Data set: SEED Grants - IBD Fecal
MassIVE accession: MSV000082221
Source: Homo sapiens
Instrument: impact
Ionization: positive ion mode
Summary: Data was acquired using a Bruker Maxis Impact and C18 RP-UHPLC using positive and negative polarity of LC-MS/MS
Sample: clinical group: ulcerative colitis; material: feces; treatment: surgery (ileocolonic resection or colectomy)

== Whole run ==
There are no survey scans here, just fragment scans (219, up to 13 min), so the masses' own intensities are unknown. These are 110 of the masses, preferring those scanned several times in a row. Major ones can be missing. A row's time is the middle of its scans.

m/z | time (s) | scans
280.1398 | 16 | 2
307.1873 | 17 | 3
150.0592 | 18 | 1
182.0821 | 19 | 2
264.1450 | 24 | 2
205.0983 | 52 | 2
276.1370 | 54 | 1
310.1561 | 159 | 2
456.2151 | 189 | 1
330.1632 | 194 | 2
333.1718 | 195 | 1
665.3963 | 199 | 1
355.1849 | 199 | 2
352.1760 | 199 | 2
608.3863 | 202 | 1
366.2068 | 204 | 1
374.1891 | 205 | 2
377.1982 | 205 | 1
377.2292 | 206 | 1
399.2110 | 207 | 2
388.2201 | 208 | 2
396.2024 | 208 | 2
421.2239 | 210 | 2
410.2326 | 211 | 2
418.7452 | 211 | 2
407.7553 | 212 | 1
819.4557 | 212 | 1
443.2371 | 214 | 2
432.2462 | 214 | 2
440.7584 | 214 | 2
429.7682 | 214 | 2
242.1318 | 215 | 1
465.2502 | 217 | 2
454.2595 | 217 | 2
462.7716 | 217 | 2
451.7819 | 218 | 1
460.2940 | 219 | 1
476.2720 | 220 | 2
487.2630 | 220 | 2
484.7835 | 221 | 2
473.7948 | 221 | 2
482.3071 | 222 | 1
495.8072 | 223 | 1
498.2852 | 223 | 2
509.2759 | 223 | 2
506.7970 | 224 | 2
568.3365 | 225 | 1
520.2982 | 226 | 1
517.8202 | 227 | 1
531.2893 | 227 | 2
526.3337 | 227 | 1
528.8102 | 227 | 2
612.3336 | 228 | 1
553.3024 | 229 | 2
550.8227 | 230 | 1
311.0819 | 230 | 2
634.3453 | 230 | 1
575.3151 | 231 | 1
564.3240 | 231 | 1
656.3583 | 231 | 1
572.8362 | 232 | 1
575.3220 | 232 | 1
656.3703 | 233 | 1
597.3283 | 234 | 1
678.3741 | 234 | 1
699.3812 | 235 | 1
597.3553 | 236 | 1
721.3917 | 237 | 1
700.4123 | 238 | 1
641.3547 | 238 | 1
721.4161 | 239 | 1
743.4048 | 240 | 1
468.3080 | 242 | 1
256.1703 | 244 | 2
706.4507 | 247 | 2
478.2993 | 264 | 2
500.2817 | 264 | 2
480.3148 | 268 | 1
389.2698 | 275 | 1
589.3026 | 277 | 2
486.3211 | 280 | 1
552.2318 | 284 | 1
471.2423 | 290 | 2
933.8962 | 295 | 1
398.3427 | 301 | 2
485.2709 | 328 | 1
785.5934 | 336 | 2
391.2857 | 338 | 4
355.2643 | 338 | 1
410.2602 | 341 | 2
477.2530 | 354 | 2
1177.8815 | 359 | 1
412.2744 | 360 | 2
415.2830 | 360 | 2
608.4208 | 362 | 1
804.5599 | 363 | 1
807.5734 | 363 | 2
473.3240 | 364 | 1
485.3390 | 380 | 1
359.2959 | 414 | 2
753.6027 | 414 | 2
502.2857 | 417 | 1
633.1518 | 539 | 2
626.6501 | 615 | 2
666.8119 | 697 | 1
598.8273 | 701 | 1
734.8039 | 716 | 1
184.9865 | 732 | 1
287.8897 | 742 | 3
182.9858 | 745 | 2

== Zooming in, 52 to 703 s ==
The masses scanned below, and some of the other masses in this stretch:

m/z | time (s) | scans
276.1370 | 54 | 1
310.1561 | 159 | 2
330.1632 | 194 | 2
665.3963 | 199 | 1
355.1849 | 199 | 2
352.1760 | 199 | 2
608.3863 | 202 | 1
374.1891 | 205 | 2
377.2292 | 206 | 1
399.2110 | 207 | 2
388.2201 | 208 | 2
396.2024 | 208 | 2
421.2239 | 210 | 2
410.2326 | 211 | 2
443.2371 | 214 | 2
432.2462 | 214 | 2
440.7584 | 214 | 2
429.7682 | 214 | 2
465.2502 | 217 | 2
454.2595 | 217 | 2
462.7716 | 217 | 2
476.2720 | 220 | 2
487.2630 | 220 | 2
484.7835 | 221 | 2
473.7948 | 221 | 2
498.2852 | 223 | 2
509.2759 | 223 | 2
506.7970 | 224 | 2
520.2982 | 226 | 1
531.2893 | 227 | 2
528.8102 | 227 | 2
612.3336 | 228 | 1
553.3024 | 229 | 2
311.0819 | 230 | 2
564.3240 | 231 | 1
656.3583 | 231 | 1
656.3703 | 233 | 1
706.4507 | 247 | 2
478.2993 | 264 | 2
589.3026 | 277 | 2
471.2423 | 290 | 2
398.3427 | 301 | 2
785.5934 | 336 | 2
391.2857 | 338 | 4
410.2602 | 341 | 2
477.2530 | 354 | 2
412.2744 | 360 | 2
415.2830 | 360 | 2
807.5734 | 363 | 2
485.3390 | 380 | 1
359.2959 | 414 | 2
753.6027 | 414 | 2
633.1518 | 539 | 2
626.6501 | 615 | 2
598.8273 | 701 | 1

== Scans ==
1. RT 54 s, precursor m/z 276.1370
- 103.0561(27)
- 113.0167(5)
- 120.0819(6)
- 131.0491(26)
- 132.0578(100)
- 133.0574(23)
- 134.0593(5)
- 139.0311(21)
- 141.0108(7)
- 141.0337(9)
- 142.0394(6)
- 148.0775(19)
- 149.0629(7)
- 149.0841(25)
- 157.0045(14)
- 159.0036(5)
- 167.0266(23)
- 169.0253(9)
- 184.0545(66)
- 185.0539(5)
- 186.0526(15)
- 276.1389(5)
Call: Probably not a sample metabolite as such: calcium adduct ion, CaC10H24N2O4+. Confidence 0.52.

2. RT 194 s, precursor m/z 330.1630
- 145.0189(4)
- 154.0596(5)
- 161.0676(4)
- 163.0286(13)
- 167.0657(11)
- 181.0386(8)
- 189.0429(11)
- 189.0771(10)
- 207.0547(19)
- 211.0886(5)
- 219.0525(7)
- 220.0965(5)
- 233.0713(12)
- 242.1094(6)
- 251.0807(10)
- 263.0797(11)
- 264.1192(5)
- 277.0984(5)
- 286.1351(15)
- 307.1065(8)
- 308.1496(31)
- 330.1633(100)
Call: Likely metal adduct ion. Confidence 0.60.

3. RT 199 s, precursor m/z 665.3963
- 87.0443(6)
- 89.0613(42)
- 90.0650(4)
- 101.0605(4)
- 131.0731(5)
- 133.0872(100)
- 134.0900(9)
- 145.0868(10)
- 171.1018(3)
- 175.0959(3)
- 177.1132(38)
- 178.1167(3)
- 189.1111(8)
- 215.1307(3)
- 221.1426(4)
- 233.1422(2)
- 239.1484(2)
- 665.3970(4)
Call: Fragments with one fitting formula: 145.0868 C7H13O3+, 87.0443 C4H7O2+.

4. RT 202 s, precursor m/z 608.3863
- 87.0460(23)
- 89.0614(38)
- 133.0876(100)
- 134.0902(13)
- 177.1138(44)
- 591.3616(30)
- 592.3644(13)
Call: C26H54O14, seen as [M+NH4]+; assigned to HO-PEG13-OH, OCCOCCOCCOCCOCCOCCOCCOCCOCCOCCOCCOCCOCCO. Confidence 0.93. Class: Organooxygen compounds. A better scan would help confirm this.
Peak assignments:
  177.1138 = C8H17O4+ from *CCOCCOCCOCCO
  591.3616 = C26H55O14+ (loss of NH3)
Structure candidates for C26H54O14 [M+NH4]+, most likely first:
  0.93 HO-PEG13-OH, OCCOCCOCCOCCOCCOCCOCCOCCOCCOCCOCCOCCOCCO
  0.07 something else

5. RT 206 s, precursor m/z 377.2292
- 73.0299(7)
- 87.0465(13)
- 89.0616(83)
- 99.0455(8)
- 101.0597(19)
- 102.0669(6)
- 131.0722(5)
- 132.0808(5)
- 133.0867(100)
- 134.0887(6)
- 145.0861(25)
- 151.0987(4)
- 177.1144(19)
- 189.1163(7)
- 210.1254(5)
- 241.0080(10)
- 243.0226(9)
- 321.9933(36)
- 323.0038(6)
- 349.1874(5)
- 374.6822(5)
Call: Fragments with one fitting formula: 102.0669 C3H8N3O+.

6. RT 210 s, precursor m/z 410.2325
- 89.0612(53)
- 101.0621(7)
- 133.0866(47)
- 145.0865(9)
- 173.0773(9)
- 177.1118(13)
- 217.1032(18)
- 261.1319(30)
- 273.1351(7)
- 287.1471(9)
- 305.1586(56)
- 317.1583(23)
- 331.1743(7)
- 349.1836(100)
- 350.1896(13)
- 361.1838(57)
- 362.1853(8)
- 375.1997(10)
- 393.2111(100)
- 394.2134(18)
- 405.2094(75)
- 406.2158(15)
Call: Fragments with one fitting formula: 145.0865 C7H13O3+.

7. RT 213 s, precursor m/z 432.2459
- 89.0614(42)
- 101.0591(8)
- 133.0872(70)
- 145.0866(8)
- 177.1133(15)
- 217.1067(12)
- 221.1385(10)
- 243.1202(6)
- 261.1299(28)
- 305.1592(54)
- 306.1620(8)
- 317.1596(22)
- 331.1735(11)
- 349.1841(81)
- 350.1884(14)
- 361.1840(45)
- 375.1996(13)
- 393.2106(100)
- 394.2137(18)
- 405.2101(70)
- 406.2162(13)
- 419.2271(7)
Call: Fragments with one fitting formula: 145.0866 C7H13O3+.

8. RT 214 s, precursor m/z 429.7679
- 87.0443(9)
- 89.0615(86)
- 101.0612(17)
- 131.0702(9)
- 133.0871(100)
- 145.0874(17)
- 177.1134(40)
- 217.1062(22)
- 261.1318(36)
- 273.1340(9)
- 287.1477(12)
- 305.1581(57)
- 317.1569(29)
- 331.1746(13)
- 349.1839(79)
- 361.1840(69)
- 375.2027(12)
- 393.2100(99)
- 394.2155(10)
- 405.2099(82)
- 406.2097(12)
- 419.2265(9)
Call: Fragments with one fitting formula: 87.0443 C4H7O2+.

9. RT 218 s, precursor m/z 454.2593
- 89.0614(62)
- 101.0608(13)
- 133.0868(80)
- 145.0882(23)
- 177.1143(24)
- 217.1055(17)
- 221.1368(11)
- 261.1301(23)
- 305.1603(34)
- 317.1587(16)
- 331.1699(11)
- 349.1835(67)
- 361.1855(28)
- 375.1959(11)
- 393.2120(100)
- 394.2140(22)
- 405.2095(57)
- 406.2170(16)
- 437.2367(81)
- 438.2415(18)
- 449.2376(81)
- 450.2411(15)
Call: Fragments with one fitting formula: 101.0608 C5H9O2+.

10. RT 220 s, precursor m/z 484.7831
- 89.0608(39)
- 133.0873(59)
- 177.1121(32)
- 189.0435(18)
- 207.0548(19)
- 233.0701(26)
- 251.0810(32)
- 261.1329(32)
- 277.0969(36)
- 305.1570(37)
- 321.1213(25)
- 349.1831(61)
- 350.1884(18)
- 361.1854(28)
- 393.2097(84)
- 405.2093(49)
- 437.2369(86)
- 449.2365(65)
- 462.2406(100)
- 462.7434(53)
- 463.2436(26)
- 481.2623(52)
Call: Fragments with one fitting formula: 89.0608 C4H9O2+. Possible markers: 89.0608 (polyethylene glycol unit).

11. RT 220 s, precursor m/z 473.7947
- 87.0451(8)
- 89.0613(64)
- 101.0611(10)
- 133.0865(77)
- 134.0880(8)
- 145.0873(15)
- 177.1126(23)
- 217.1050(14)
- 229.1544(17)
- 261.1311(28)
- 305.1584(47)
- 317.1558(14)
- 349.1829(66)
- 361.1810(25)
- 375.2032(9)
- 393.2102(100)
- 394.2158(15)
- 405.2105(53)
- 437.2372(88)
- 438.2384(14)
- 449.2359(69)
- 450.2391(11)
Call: Fragments with one fitting formula: 145.0873 C7H13O3+, 87.0451 C4H7O2+.

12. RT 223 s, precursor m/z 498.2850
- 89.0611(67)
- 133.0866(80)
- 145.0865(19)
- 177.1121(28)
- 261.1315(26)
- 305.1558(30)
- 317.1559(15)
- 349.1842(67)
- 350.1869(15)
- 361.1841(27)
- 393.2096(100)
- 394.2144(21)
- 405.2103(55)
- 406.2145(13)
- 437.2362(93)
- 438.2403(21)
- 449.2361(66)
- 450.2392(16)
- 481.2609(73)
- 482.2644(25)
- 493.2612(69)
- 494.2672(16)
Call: Tentative composition C22H45NO9P+. The call may need more than this one scan.

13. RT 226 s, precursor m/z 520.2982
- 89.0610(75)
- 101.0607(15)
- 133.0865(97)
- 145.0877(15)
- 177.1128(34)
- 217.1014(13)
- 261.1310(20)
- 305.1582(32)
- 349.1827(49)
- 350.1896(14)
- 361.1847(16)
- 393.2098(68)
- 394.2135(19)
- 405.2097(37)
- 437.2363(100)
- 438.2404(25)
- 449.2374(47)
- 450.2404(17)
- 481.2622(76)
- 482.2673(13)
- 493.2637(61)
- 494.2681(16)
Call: Tentative composition C21H46NO13+. The call may need more than this one scan.

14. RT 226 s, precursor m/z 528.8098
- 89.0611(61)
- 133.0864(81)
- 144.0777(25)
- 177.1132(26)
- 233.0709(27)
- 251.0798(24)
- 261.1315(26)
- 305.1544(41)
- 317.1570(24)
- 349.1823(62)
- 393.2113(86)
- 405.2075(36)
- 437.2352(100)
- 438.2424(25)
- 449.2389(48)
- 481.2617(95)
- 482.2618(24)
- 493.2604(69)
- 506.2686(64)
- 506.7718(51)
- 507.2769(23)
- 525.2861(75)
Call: Fragments with one fitting formula: 144.0777 C5H10N3O2+.

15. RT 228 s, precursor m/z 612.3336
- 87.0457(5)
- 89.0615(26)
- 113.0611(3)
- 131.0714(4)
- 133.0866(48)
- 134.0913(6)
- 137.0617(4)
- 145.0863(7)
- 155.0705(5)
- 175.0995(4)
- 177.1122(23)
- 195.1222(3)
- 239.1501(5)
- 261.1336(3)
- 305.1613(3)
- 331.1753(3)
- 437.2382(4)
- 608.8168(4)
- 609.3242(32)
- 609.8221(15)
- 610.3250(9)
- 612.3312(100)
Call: Fragments with one fitting formula: 131.0714 C6H11O3+.

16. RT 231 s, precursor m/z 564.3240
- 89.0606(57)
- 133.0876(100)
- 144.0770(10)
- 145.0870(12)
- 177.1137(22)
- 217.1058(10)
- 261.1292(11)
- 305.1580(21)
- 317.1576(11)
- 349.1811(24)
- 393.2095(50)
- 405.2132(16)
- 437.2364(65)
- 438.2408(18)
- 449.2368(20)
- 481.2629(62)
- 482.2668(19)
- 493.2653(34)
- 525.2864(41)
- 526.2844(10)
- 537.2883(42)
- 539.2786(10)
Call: Tentative composition C27H50NO9S+. The call may need more than this one scan.

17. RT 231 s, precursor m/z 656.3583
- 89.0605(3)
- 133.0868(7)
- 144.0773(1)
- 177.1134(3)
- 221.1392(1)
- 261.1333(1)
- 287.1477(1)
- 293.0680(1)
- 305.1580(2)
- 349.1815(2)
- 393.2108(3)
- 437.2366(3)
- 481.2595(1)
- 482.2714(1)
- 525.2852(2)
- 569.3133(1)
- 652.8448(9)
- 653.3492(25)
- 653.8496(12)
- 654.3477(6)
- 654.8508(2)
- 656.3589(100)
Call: Fragments with one fitting formula: 89.0605 C4H9O2+.

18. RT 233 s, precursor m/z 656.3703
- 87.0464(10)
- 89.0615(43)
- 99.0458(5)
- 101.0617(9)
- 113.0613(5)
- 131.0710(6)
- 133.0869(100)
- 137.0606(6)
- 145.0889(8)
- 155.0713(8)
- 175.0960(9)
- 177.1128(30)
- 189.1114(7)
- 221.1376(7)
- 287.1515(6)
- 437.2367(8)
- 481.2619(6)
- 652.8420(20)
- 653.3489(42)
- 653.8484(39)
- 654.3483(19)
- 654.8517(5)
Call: Fragments with one fitting formula: 155.0713 C8H11O3+, 137.0606 C8H9O2+, 131.0710 C6H11O3+.

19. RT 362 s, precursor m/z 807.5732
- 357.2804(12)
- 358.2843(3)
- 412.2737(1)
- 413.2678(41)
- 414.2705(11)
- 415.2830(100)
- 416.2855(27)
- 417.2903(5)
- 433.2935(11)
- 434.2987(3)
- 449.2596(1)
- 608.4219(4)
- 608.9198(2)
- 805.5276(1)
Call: The ion is C48H80NaO8+.

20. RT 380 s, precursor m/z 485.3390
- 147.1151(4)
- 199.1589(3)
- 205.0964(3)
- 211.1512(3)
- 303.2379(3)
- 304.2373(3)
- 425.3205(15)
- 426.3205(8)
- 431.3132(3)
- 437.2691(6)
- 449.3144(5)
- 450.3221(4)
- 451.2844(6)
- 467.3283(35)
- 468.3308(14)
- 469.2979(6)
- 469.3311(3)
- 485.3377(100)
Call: The ion is C29H45N2O4+. A better scan would help confirm this.

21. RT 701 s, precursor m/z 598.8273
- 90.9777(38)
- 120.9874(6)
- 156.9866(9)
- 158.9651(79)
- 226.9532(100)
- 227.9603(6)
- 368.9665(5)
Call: Likely inorganic or metal-containing ion. A better scan would help confirm this. Confidence 0.56.

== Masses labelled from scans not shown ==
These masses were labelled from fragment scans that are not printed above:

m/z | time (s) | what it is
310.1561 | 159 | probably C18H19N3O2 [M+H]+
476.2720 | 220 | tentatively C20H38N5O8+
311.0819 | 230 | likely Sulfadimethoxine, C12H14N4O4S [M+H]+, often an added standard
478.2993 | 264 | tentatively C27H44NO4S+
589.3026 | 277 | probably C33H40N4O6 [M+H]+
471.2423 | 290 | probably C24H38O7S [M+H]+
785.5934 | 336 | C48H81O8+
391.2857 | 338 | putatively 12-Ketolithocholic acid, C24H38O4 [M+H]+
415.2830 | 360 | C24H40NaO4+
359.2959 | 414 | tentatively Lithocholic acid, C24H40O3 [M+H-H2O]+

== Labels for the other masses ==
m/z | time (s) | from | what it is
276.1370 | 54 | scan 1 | probably a calcium adduct ion
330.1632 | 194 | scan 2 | probably a metal adduct ion
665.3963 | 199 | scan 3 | unassigned
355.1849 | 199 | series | probably an ethoxylated polymer, one of a series 44.026 Da apart in neutral mass
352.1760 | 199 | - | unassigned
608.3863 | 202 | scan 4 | likely HO-PEG13-OH, C26H54O14 [M+NH4]+, usually a lab contaminant
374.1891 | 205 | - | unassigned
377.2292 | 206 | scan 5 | unassigned
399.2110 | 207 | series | probably an ethoxylated polymer, one of a series 44.026 Da apart in neutral mass
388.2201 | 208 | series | probably an ethoxylated polymer, one of a series 44.026 Da apart in neutral mass
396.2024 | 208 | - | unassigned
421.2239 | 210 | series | probably an ethoxylated polymer, one of a series 44.026 Da apart in neutral mass
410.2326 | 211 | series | probably an ethoxylated polymer, one of a series 44.026 Da apart in neutral mass
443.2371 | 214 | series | probably an ethoxylated polymer, one of a series 44.026 Da apart in neutral mass
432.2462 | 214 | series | probably an ethoxylated polymer, one of a series 44.026 Da apart in neutral mass
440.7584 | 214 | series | probably an ethoxylated polymer, one of a series 44.026 Da apart in neutral mass
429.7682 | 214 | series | probably an ethoxylated polymer, one of a series 44.026 Da apart in neutral mass
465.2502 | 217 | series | probably an ethoxylated polymer, one of a series 44.026 Da apart in neutral mass
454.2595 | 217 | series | probably an ethoxylated polymer, one of a series 44.026 Da apart in neutral mass
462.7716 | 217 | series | probably an ethoxylated polymer, one of a series 44.026 Da apart in neutral mass
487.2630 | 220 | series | probably an ethoxylated polymer, one of a series 44.026 Da apart in neutral mass
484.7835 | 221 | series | probably an ethoxylated polymer, one of a series 44.026 Da apart in neutral mass
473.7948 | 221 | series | probably an ethoxylated polymer, one of a series 44.026 Da apart in neutral mass
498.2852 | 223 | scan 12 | tentatively C22H45NO9P+, in a PEG-type series, so probably a contaminant
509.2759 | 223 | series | probably an ethoxylated polymer, one of a series 44.026 Da apart in neutral mass
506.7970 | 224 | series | probably an ethoxylated polymer, one of a series 44.026 Da apart in neutral mass
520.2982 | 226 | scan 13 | tentatively C21H46NO13+, in a PEG-type series, so probably a contaminant
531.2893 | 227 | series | probably an ethoxylated polymer, one of a series 44.026 Da apart in neutral mass
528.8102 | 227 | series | probably an ethoxylated polymer, one of a series 44.026 Da apart in neutral mass
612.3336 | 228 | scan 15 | unassigned
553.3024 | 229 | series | probably an ethoxylated polymer, one of a series 44.026 Da apart in neutral mass
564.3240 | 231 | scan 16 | tentatively C27H50NO9S+, in a PEG-type series, so probably a contaminant
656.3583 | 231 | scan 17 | unassigned
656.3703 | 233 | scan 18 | unassigned
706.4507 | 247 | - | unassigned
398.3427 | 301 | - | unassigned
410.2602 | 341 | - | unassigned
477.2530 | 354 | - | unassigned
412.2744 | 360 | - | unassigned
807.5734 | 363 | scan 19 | probably C48H80NaO8+
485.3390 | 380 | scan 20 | probably C29H45N2O4+
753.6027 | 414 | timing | probably [2M+H]+ of the molecule that gives 359.2959 (tentatively Lithocholic acid)
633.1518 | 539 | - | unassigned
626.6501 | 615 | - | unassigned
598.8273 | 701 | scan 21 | probably an inorganic or metal-containing ion

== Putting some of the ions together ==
- At 414 s, 2 masses probably come from one molecule, tentatively Lithocholic acid (C24H40O3): 359.2959 [M+H-H2O]+ and 753.6027 [2M+H]+.